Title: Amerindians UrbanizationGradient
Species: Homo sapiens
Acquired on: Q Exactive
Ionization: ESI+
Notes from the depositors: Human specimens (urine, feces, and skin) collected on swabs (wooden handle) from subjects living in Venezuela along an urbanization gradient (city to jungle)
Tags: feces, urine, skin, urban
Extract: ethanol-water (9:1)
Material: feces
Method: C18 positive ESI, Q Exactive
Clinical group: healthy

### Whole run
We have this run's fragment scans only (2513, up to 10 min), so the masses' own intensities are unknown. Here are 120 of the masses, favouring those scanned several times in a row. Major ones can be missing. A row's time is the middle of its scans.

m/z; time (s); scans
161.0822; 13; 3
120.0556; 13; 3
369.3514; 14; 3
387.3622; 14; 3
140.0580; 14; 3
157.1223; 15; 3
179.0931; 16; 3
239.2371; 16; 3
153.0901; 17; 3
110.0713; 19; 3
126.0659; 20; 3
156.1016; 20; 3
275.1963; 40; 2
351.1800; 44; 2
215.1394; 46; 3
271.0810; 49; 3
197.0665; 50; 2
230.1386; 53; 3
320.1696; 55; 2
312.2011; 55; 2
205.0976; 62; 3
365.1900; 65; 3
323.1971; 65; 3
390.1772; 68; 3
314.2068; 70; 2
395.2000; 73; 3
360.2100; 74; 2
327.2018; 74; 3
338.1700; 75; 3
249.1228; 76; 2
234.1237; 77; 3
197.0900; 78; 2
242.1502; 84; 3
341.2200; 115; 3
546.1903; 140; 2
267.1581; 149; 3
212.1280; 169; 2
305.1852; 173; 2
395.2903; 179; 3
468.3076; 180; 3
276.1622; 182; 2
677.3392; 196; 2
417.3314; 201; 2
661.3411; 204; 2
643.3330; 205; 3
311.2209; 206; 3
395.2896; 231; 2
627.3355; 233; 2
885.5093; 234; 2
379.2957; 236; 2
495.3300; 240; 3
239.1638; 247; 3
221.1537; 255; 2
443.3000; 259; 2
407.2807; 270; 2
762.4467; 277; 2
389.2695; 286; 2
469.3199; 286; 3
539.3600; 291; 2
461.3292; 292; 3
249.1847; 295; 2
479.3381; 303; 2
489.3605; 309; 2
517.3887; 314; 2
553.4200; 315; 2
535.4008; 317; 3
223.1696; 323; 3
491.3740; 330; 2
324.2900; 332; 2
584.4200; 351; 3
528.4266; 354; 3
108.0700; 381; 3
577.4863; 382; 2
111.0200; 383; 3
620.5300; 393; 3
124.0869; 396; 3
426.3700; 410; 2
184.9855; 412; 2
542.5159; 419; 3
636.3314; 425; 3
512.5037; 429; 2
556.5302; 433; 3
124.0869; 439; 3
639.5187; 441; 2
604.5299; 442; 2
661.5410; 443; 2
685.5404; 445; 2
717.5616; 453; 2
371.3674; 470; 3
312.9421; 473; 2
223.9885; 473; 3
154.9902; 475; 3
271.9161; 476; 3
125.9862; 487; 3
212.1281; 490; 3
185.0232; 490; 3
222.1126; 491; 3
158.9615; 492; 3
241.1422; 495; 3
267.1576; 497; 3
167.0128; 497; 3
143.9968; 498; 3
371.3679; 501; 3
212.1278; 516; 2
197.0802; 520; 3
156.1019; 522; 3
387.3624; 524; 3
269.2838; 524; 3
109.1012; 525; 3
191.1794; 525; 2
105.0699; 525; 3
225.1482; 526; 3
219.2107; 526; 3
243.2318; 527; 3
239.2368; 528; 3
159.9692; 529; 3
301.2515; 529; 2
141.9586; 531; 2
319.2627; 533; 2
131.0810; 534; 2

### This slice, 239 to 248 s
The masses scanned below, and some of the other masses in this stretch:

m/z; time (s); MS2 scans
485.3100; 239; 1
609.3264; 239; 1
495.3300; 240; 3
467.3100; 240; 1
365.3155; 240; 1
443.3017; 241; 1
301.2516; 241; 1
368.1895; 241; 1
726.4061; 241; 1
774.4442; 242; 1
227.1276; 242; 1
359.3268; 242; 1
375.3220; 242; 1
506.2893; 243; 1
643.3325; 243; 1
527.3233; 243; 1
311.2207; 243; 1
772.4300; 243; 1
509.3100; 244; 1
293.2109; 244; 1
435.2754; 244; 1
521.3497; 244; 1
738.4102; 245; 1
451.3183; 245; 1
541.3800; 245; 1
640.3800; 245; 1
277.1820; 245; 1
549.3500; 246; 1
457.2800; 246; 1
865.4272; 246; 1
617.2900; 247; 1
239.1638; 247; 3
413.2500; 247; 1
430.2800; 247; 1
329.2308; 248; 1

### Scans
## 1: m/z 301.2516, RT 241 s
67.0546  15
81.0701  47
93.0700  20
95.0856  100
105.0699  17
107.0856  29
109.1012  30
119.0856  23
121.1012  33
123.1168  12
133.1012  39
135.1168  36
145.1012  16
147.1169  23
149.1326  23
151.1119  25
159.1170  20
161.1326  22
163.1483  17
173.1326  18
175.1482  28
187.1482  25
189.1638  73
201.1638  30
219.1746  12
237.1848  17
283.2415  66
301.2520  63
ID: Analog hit: 2-Androstenone | CC12CCC3C(CCC4CC=CCC43C)C1CCC2=O | [M+H]+ | delta +28.0313 | +C2H4. (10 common, 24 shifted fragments) So [M+H]+ of C21H32O. The link is tentative.
Fragment ions:
  67.0546 = C5H7+
  81.0701 = C6H9+
  93.0700 = C7H9+
  95.0856 = C7H11+
  105.0699 = C8H9+
  107.0856 = C8H11+
  109.1012 = C8H13+
  119.0856 = C9H11+
  123.1168 = C9H15+
  135.1168 = C10H15+
  145.1012 = C11H13+
  147.1169 = C11H15+
  149.1326 = C11H17+
  159.1170 = C12H15+
  161.1326 = C12H17+
  163.1483 = C12H19+
  173.1326 = C13H17+
  175.1482 = C13H19+
  187.1482 = C14H19+
  189.1638 = C14H21+
  201.1638 = C15H21+
  283.2415 = C21H31+ (loss of H2O)
  301.2520 = C21H33O+ (precursor)

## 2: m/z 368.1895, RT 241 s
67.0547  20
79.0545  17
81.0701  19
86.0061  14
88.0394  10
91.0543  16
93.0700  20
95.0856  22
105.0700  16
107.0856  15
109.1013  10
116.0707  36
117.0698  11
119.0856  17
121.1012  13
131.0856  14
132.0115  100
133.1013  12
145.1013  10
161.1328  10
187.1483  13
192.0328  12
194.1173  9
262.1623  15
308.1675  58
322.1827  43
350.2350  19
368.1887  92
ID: Likely formula C19H29NO4S ([M+H]+, ion C19H30NO4S+). (p = 0.90).
Fragment ions:
  67.0547 = C5H7+
  79.0545 = C6H7+
  81.0701 = C6H9+
  86.0061 = C3H4NS+
  88.0394 = C3H6NO2+
  91.0543 = C7H7+
  93.0700 = C7H9+
  95.0856 = C7H11+
  105.0700 = C8H9+
  107.0856 = C8H11+
  109.1013 = C8H13+
  116.0707 = C5H10NO2+
  117.0698 = C9H9+
  119.0856 = C9H11+
  131.0856 = C10H11+
  132.0115 = C4H6NO2S+
  145.1013 = C11H13+
  161.1328 = C12H17+
  187.1483 = C14H19+
  192.0328 = C6H10NO4S+
  194.1173 = C11H16NO2+
  262.1623 = C16H24NS+
  308.1675 = C17H26NO2S+ (loss of C2H4O2)
  322.1827 = C18H28NO2S+ (loss of CH2O2)
  368.1887 = C19H30NO4S+ (precursor)

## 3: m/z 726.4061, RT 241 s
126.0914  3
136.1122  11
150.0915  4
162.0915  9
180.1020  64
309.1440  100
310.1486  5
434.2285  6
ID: Low-mass fragments fit 136.1122 C9H14N+. Tentative formulas, best first: C37H60NO13+, score 0.23.

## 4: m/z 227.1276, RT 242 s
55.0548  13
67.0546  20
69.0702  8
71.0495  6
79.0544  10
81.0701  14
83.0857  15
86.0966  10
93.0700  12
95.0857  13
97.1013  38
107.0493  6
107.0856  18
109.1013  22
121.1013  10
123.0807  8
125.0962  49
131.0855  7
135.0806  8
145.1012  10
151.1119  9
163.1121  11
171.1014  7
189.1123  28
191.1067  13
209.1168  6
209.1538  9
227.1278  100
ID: Level 4: C12H19O4+.
Fragment ions:
  55.0548 = C4H7+
  67.0546 = C5H7+
  69.0702 = C5H9+
  71.0495 = C4H7O+
  79.0544 = C6H7+
  81.0701 = C6H9+
  83.0857 = C6H11+
  93.0700 = C7H9+
  95.0857 = C7H11+
  97.1013 = C7H13+
  107.0493 = C7H7O+
  107.0856 = C8H11+
  109.1013 = C8H13+
  123.0807 = C8H11O+
  125.0962 = C8H13O+
  131.0855 = C10H11+
  135.0806 = C9H11O+ (loss of C3H8O3)
  145.1012 = C11H13+
  151.1119 = C10H15O+ (loss of C2H4O3)
  163.1121 = C11H15O+ (loss of CH2O2 + H2O)
  171.1014 = C9H15O3+ (loss of C3H4O)
  189.1123 = C9H17O4+ (loss of C3H2)
  191.1067 = C12H15O2+ (loss of 2 H2O)
  209.1168 = C12H17O3+ (loss of H2O)
  227.1278 = C12H19O4+ (precursor)

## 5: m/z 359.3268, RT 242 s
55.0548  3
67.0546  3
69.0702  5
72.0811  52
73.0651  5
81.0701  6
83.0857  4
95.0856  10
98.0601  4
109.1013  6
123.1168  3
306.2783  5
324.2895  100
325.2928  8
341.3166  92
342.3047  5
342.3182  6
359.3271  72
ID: Likely formula C20H42N2O3 ([M+H]+, ion C20H43N2O3+). (p = 1.00).
Structure candidates for C20H42N2O3 [M+H]+, most likely first:
  NCCCCNC(=O)CCCCCCCCC(O)CCCCCCO (in silico): 0.09
  NCCCCNC(=O)CCCCCCCC(O)CCCCCCCO (in silico): 0.07
  other: 0.84
Fragment ions:
  69.0702 = C5H9+
  72.0811 = C4H10N+
  73.0651 = C4H9O+
  81.0701 = C6H9+
  83.0857 = C6H11+
  95.0856 = C7H11+
  109.1013 = C8H13+
  306.2783 = C20H36NO+ (loss of 2 H2O + NH3)
  324.2895 = C20H38NO2+ (loss of H2O + NH3)
  341.3166 = C20H41N2O2+ (loss of H2O)
  359.3271 = C20H43N2O3+ (precursor)

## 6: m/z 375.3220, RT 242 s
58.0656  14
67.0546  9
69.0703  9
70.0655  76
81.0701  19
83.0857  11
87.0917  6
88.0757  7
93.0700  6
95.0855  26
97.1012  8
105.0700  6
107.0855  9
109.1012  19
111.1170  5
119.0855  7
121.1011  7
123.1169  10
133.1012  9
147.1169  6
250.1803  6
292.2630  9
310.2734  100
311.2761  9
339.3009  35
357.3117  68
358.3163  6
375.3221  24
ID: Tentative composition C20H43N2O4+. (p = 0.74).
Fragment ions:
  58.0656 = C3H8N+
  67.0546 = C5H7+
  69.0703 = C5H9+
  70.0655 = C4H8N+
  81.0701 = C6H9+
  83.0857 = C6H11+
  87.0917 = C4H11N2+
  88.0757 = C4H10NO+
  93.0700 = C7H9+
  95.0855 = C7H11+
  97.1012 = C7H13+
  105.0700 = C8H9+
  107.0855 = C8H11+
  109.1012 = C8H13+
  111.1170 = C8H15+
  119.0855 = C9H11+
  123.1169 = C9H15+
  147.1169 = C11H15+
  292.2630 = C19H34NO+
  310.2734 = C19H36NO2+
  339.3009 = C20H39N2O2+ (loss of 2 H2O)
  357.3117 = C20H41N2O3+ (loss of H2O)
  375.3221 = C20H43N2O4+ (precursor)

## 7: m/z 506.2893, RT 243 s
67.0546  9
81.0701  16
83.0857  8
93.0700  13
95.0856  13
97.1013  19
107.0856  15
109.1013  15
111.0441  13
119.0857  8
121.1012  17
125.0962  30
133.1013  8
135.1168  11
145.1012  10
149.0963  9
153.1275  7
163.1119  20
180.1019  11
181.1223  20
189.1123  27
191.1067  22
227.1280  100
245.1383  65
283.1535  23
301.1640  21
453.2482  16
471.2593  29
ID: Low-mass fragments fit 145.1012 C11H13+, 135.1168 C10H15+, 119.0857 C9H11+, 109.1013 C8H13+, 107.0856 C8H11+, 97.1013 C7H13+, 95.0856 C7H11+, 93.0700 C7H9+, 83.0857 C6H11+, 81.0701 C6H9+, 67.0546 C5H7+.

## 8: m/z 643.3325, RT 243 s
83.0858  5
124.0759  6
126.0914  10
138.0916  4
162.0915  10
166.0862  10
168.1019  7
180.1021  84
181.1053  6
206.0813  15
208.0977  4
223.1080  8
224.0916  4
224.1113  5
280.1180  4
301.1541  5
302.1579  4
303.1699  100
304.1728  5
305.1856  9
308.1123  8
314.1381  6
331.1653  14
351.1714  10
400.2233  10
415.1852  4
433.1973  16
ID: Likely formula C33H46N4O9 ([M+H]+, ion C33H47N4O9+). A better scan would help confirm this. (p = 0.75).
Fragment ions:
  83.0858 = C6H11+
  124.0759 = C7H10NO+
  126.0914 = C7H12NO+
  138.0916 = C8H12NO+
  162.0915 = C10H12NO+
  166.0862 = C9H12NO2+
  168.1019 = C9H14NO2+
  180.1021 = C10H14NO2+
  206.0813 = C11H12NO3+
  223.1080 = C11H15N2O3+
  280.1180 = C14H18NO5+
  301.1541 = C17H21N2O3+
  303.1699 = C17H23N2O3+
  305.1856 = C17H25N2O3+
  308.1123 = C15H18NO6+
  314.1381 = C18H20NO4+
  331.1653 = C18H23N2O4+
  351.1714 = C21H23N2O3+
  400.2233 = C22H30N3O4+
  433.1973 = C22H29N2O7+

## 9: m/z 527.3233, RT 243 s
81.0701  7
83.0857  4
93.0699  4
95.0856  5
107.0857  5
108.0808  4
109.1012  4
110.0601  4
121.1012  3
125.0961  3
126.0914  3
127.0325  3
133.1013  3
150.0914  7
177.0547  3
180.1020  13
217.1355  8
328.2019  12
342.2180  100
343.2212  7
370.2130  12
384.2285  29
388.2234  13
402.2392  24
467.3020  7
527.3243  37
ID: Low-mass fragments fit 81.0701 C6H9+. Tentative formulas, best first: C29H43N4O5+, score 0.19.

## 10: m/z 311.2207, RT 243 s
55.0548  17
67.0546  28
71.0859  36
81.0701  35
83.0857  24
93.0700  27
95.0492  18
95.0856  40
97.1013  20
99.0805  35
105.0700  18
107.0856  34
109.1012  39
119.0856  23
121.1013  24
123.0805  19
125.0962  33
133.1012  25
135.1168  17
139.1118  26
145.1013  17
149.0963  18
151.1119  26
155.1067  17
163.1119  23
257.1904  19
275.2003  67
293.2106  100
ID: Composition C18H31O4+; not identified further. (p = 1.00). Class: Fatty Acyls.
Fragment ions:
  55.0548 = C4H7+
  67.0546 = C5H7+
  71.0859 = C5H11+
  81.0701 = C6H9+
  83.0857 = C6H11+
  93.0700 = C7H9+
  95.0492 = C6H7O+
  95.0856 = C7H11+
  97.1013 = C7H13+
  99.0805 = C6H11O+
  105.0700 = C8H9+
  107.0856 = C8H11+
  109.1012 = C8H13+
  119.0856 = C9H11+
  123.0805 = C8H11O+
  125.0962 = C8H13O+
  135.1168 = C10H15+
  139.1118 = C9H15O+
  145.1013 = C11H13+
  149.0963 = C10H13O+
  151.1119 = C10H15O+
  155.1067 = C9H15O2+
  163.1119 = C11H15O+
  257.1904 = C18H25O+ (loss of 3 H2O)
  275.2003 = C18H27O2+ (loss of 2 H2O)
  293.2106 = C18H29O3+ (loss of H2O)

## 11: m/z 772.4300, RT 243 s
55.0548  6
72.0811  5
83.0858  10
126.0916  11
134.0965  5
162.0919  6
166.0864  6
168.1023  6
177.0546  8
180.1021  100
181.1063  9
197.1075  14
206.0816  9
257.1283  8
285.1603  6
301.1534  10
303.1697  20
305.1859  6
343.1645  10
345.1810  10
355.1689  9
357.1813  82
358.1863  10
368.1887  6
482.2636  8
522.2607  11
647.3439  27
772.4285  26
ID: Tentative composition C43H58N5O8+. (p = 0.50).
Fragment ions:
  55.0548 = C4H7+
  72.0811 = C4H10N+
  83.0858 = C6H11+
  126.0916 = C7H12NO+
  134.0965 = C9H12N+
  162.0919 = C10H12NO+
  166.0864 = C9H12NO2+
  168.1023 = C9H14NO2+
  177.0546 = C10H9O3+
  180.1021 = C10H14NO2+
  197.1075 = C13H13N2+
  206.0816 = C11H12NO3+
  257.1283 = C15H17N2O2+
  285.1603 = C17H21N2O2+
  303.1697 = C17H23N2O3+
  305.1859 = C17H25N2O3+
  343.1645 = C19H23N2O4+
  345.1810 = C19H25N2O4+
  355.1689 = C25H23O2+
  357.1813 = C20H25N2O4+
  522.2607 = C29H36N3O6+
  647.3439 = C36H47N4O7+
  772.4285 = C43H58N5O8+ (precursor)

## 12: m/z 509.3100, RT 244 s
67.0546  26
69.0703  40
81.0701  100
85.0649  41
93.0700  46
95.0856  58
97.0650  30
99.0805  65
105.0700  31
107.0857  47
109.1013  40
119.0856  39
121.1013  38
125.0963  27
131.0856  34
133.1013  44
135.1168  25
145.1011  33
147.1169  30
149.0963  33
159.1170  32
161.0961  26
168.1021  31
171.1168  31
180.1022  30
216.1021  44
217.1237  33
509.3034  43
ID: Low-mass fragments fit 171.1168 C13H15+, 159.1170 C12H15+, 147.1169 C11H15+, 145.1011 C11H13+, 135.1168 C10H15+, 131.0856 C10H11+, 119.0856 C9H11+, 109.1013 C8H13+, 107.0857 C8H11+, 105.0700 C8H9+, 95.0856 C7H11+, 93.0700 C7H9+, 81.0701 C6H9+, 69.0703 C5H9+, 67.0546 C5H7+.

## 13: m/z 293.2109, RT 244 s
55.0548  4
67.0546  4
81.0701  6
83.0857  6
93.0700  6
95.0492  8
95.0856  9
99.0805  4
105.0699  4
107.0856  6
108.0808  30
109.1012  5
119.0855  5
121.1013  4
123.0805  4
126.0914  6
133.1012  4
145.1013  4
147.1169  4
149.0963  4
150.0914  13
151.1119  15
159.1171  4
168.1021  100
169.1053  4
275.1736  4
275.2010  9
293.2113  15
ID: Composition C18H29O3+; not identified further. May be an in-source fragment. Some main peaks are unassigned, so the spectrum may be mixed.

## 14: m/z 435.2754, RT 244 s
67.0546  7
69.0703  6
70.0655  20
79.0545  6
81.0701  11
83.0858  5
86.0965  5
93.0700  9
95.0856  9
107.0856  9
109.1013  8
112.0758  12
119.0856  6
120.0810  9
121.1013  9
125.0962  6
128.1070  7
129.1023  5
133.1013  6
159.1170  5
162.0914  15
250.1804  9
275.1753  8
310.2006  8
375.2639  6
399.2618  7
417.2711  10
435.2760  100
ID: Low-mass fragments fit 159.1170 C12H15+, 120.0810 C8H10N+, 119.0856 C9H11+, 109.1013 C8H13+, 107.0856 C8H11+, 95.0856 C7H11+, 93.0700 C7H9+, 86.0965 C5H12N+, 83.0858 C6H11+, 81.0701 C6H9+, 79.0545 C6H7+, 70.0655 C4H8N+, 69.0703 C5H9+, 67.0546 C5H7+. Possible markers: 120.0810 (phenylalanine immonium), 86.0965 (leucine or isoleucine immonium), 70.0655 (proline immonium).

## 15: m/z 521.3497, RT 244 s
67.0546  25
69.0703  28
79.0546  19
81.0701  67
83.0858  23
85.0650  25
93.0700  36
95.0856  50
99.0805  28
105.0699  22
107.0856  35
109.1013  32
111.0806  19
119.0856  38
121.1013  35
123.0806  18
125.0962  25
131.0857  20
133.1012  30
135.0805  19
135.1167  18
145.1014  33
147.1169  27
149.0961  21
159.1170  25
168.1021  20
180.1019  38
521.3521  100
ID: Low-mass fragments fit 159.1170 C12H15+, 147.1169 C11H15+, 145.1014 C11H13+, 135.1167 C10H15+, 131.0857 C10H11+, 119.0856 C9H11+, 109.1013 C8H13+, 107.0856 C8H11+, 105.0699 C8H9+, 95.0856 C7H11+, 93.0700 C7H9+, 83.0858 C6H11+, 81.0701 C6H9+, 79.0546 C6H7+, 69.0703 C5H9+, 67.0546 C5H7+.

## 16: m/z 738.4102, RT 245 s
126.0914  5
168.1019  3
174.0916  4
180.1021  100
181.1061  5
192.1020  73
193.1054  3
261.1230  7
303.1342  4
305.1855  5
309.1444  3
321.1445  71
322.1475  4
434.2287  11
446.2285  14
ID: Tentative composition C39H56N5O9+. (p = 0.66).
Fragment ions:
  126.0914 = C7H12NO+
  174.0916 = C11H12NO+
  180.1021 = C10H14NO2+
  192.1020 = C11H14NO2+
  261.1230 = C14H17N2O3+
  305.1855 = C17H25N2O3+
  321.1445 = C16H21N2O5+
  434.2287 = C22H32N3O6+
  446.2285 = C23H32N3O6+

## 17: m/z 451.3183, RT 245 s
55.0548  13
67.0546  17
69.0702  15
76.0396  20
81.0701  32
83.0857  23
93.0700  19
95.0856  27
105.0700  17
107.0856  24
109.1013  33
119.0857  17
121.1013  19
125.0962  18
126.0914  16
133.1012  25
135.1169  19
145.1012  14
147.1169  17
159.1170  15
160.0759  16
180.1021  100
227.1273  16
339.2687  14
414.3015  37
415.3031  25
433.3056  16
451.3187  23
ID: Low-mass fragments fit 159.1170 C12H15+, 147.1169 C11H15+, 145.1012 C11H13+, 135.1169 C10H15+, 119.0857 C9H11+, 109.1013 C8H13+, 107.0856 C8H11+, 105.0700 C8H9+, 95.0856 C7H11+, 93.0700 C7H9+, 83.0857 C6H11+, 81.0701 C6H9+, 76.0396 C2H6NO2+, 69.0702 C5H9+, 67.0546 C5H7+, 55.0548 C4H7+.

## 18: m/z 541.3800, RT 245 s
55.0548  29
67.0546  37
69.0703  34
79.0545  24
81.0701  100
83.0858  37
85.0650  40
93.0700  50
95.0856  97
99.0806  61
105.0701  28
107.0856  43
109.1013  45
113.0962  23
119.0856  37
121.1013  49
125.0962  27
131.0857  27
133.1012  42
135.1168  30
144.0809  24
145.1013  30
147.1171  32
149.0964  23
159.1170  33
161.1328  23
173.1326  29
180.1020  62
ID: Low-mass fragments fit 173.1326 C13H17+, 161.1328 C12H17+, 159.1170 C12H15+, 147.1171 C11H15+, 145.1013 C11H13+, 144.0809 C10H10N+, 135.1168 C10H15+, 131.0857 C10H11+, 119.0856 C9H11+, 109.1013 C8H13+, 107.0856 C8H11+, 105.0701 C8H9+, 95.0856 C7H11+, 93.0700 C7H9+, 83.0858 C6H11+, 81.0701 C6H9+, 79.0545 C6H7+, 69.0703 C5H9+, 67.0546 C5H7+, 55.0548 C4H7+.

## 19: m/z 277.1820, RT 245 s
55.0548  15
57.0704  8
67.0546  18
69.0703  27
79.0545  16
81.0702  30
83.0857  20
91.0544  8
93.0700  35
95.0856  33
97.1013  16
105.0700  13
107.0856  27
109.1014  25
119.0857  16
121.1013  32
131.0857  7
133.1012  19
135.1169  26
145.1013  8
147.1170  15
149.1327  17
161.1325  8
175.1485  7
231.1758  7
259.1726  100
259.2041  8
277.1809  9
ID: Tentative composition C17H25O3+. (p = 0.87).
Fragment ions:
  55.0548 = C4H7+
  57.0704 = C4H9+
  67.0546 = C5H7+
  69.0703 = C5H9+
  79.0545 = C6H7+
  81.0702 = C6H9+
  83.0857 = C6H11+
  91.0544 = C7H7+
  93.0700 = C7H9+
  95.0856 = C7H11+
  97.1013 = C7H13+
  105.0700 = C8H9+
  107.0856 = C8H11+
  109.1014 = C8H13+
  119.0857 = C9H11+
  131.0857 = C10H11+
  135.1169 = C10H15+
  145.1013 = C11H13+
  147.1170 = C11H15+
  149.1327 = C11H17+
  161.1325 = C12H17+
  175.1485 = C13H19+
  231.1758 = C16H23O+ (loss of CH2O2)
  277.1809 = C17H25O3+ (precursor)

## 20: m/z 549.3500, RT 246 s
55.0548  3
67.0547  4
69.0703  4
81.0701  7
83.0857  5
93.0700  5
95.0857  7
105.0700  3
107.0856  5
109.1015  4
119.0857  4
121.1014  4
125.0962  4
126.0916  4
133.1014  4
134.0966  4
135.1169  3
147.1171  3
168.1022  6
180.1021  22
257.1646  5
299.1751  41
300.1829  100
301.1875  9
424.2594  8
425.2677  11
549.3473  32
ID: Low-mass fragments fit 95.0857 C7H11+, 93.0700 C7H9+, 81.0701 C6H9+.

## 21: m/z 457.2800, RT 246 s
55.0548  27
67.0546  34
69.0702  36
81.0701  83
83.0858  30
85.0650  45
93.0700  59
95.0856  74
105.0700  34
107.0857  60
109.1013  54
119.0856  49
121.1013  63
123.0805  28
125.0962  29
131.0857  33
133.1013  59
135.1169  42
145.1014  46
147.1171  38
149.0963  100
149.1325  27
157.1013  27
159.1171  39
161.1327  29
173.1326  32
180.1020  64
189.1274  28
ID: Tentative formulas, best first: C24H41O8+, score 0.57. Assuming C24H41O8+: fragment formulas: 189.1274 C13H17O+, 173.1326 C13H17+, 161.1327 C12H17+, 159.1171 C12H15+, 157.1013 C12H13+, 149.1325 C11H17+, 149.0963 C10H13O+, 147.1171 C11H15+, 145.1014 C11H13+, 135.1169 C10H15+, 131.0857 C10H11+, 125.0962 C8H13O+, 123.0805 C8H11O+, 119.0856 C9H11+, 109.1013 C8H13+, 107.0857 C8H11+, 105.0700 C8H9+, 95.0856 C7H11+, 93.0700 C7H9+, 85.0650 C5H9O+, 83.0858 C6H11+, 81.0701 C6H9+, 69.0702 C5H9+, 67.0546 C5H7+, 55.0548 C4H7+.

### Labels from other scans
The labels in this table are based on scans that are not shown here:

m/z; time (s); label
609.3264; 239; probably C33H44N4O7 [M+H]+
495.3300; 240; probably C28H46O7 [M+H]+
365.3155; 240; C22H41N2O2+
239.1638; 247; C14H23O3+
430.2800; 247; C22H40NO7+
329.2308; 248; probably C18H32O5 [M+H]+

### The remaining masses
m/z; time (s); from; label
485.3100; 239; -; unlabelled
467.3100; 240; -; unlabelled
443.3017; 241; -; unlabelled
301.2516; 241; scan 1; probably C21H32O [M+H]+
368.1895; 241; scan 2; probably C19H29NO4S [M+H]+
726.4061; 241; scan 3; unlabelled
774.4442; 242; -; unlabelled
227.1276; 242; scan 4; C12H19O4+
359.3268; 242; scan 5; probably C20H42N2O3 [M+H]+
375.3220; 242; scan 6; tentatively C20H43N2O4+
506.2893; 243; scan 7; unlabelled
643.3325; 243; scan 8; probably C33H46N4O9 [M+H]+
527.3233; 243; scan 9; unlabelled
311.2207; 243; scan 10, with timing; probably [M+H-H2O]+ of the molecule that gives 329.2308 (C18H32O5)
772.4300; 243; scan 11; tentatively C43H58N5O8+
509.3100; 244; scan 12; unlabelled
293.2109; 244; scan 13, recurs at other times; probably C18H29O3+ (the spectrum may be mixed) (perhaps background, or a peak's tail)
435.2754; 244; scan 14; unlabelled
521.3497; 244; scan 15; unlabelled
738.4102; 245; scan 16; tentatively C39H56N5O9+
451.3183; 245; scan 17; unlabelled
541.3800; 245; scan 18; unlabelled
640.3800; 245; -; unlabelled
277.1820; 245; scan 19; tentatively C17H25O3+
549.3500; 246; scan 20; unlabelled
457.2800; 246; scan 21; unlabelled
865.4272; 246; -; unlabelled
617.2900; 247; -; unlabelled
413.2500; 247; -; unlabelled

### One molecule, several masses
- At 248 s, 2 masses probably come from one molecule, C18H32O5: 329.2308 [M+H]+ and 311.2207 [M+H-H2O]+.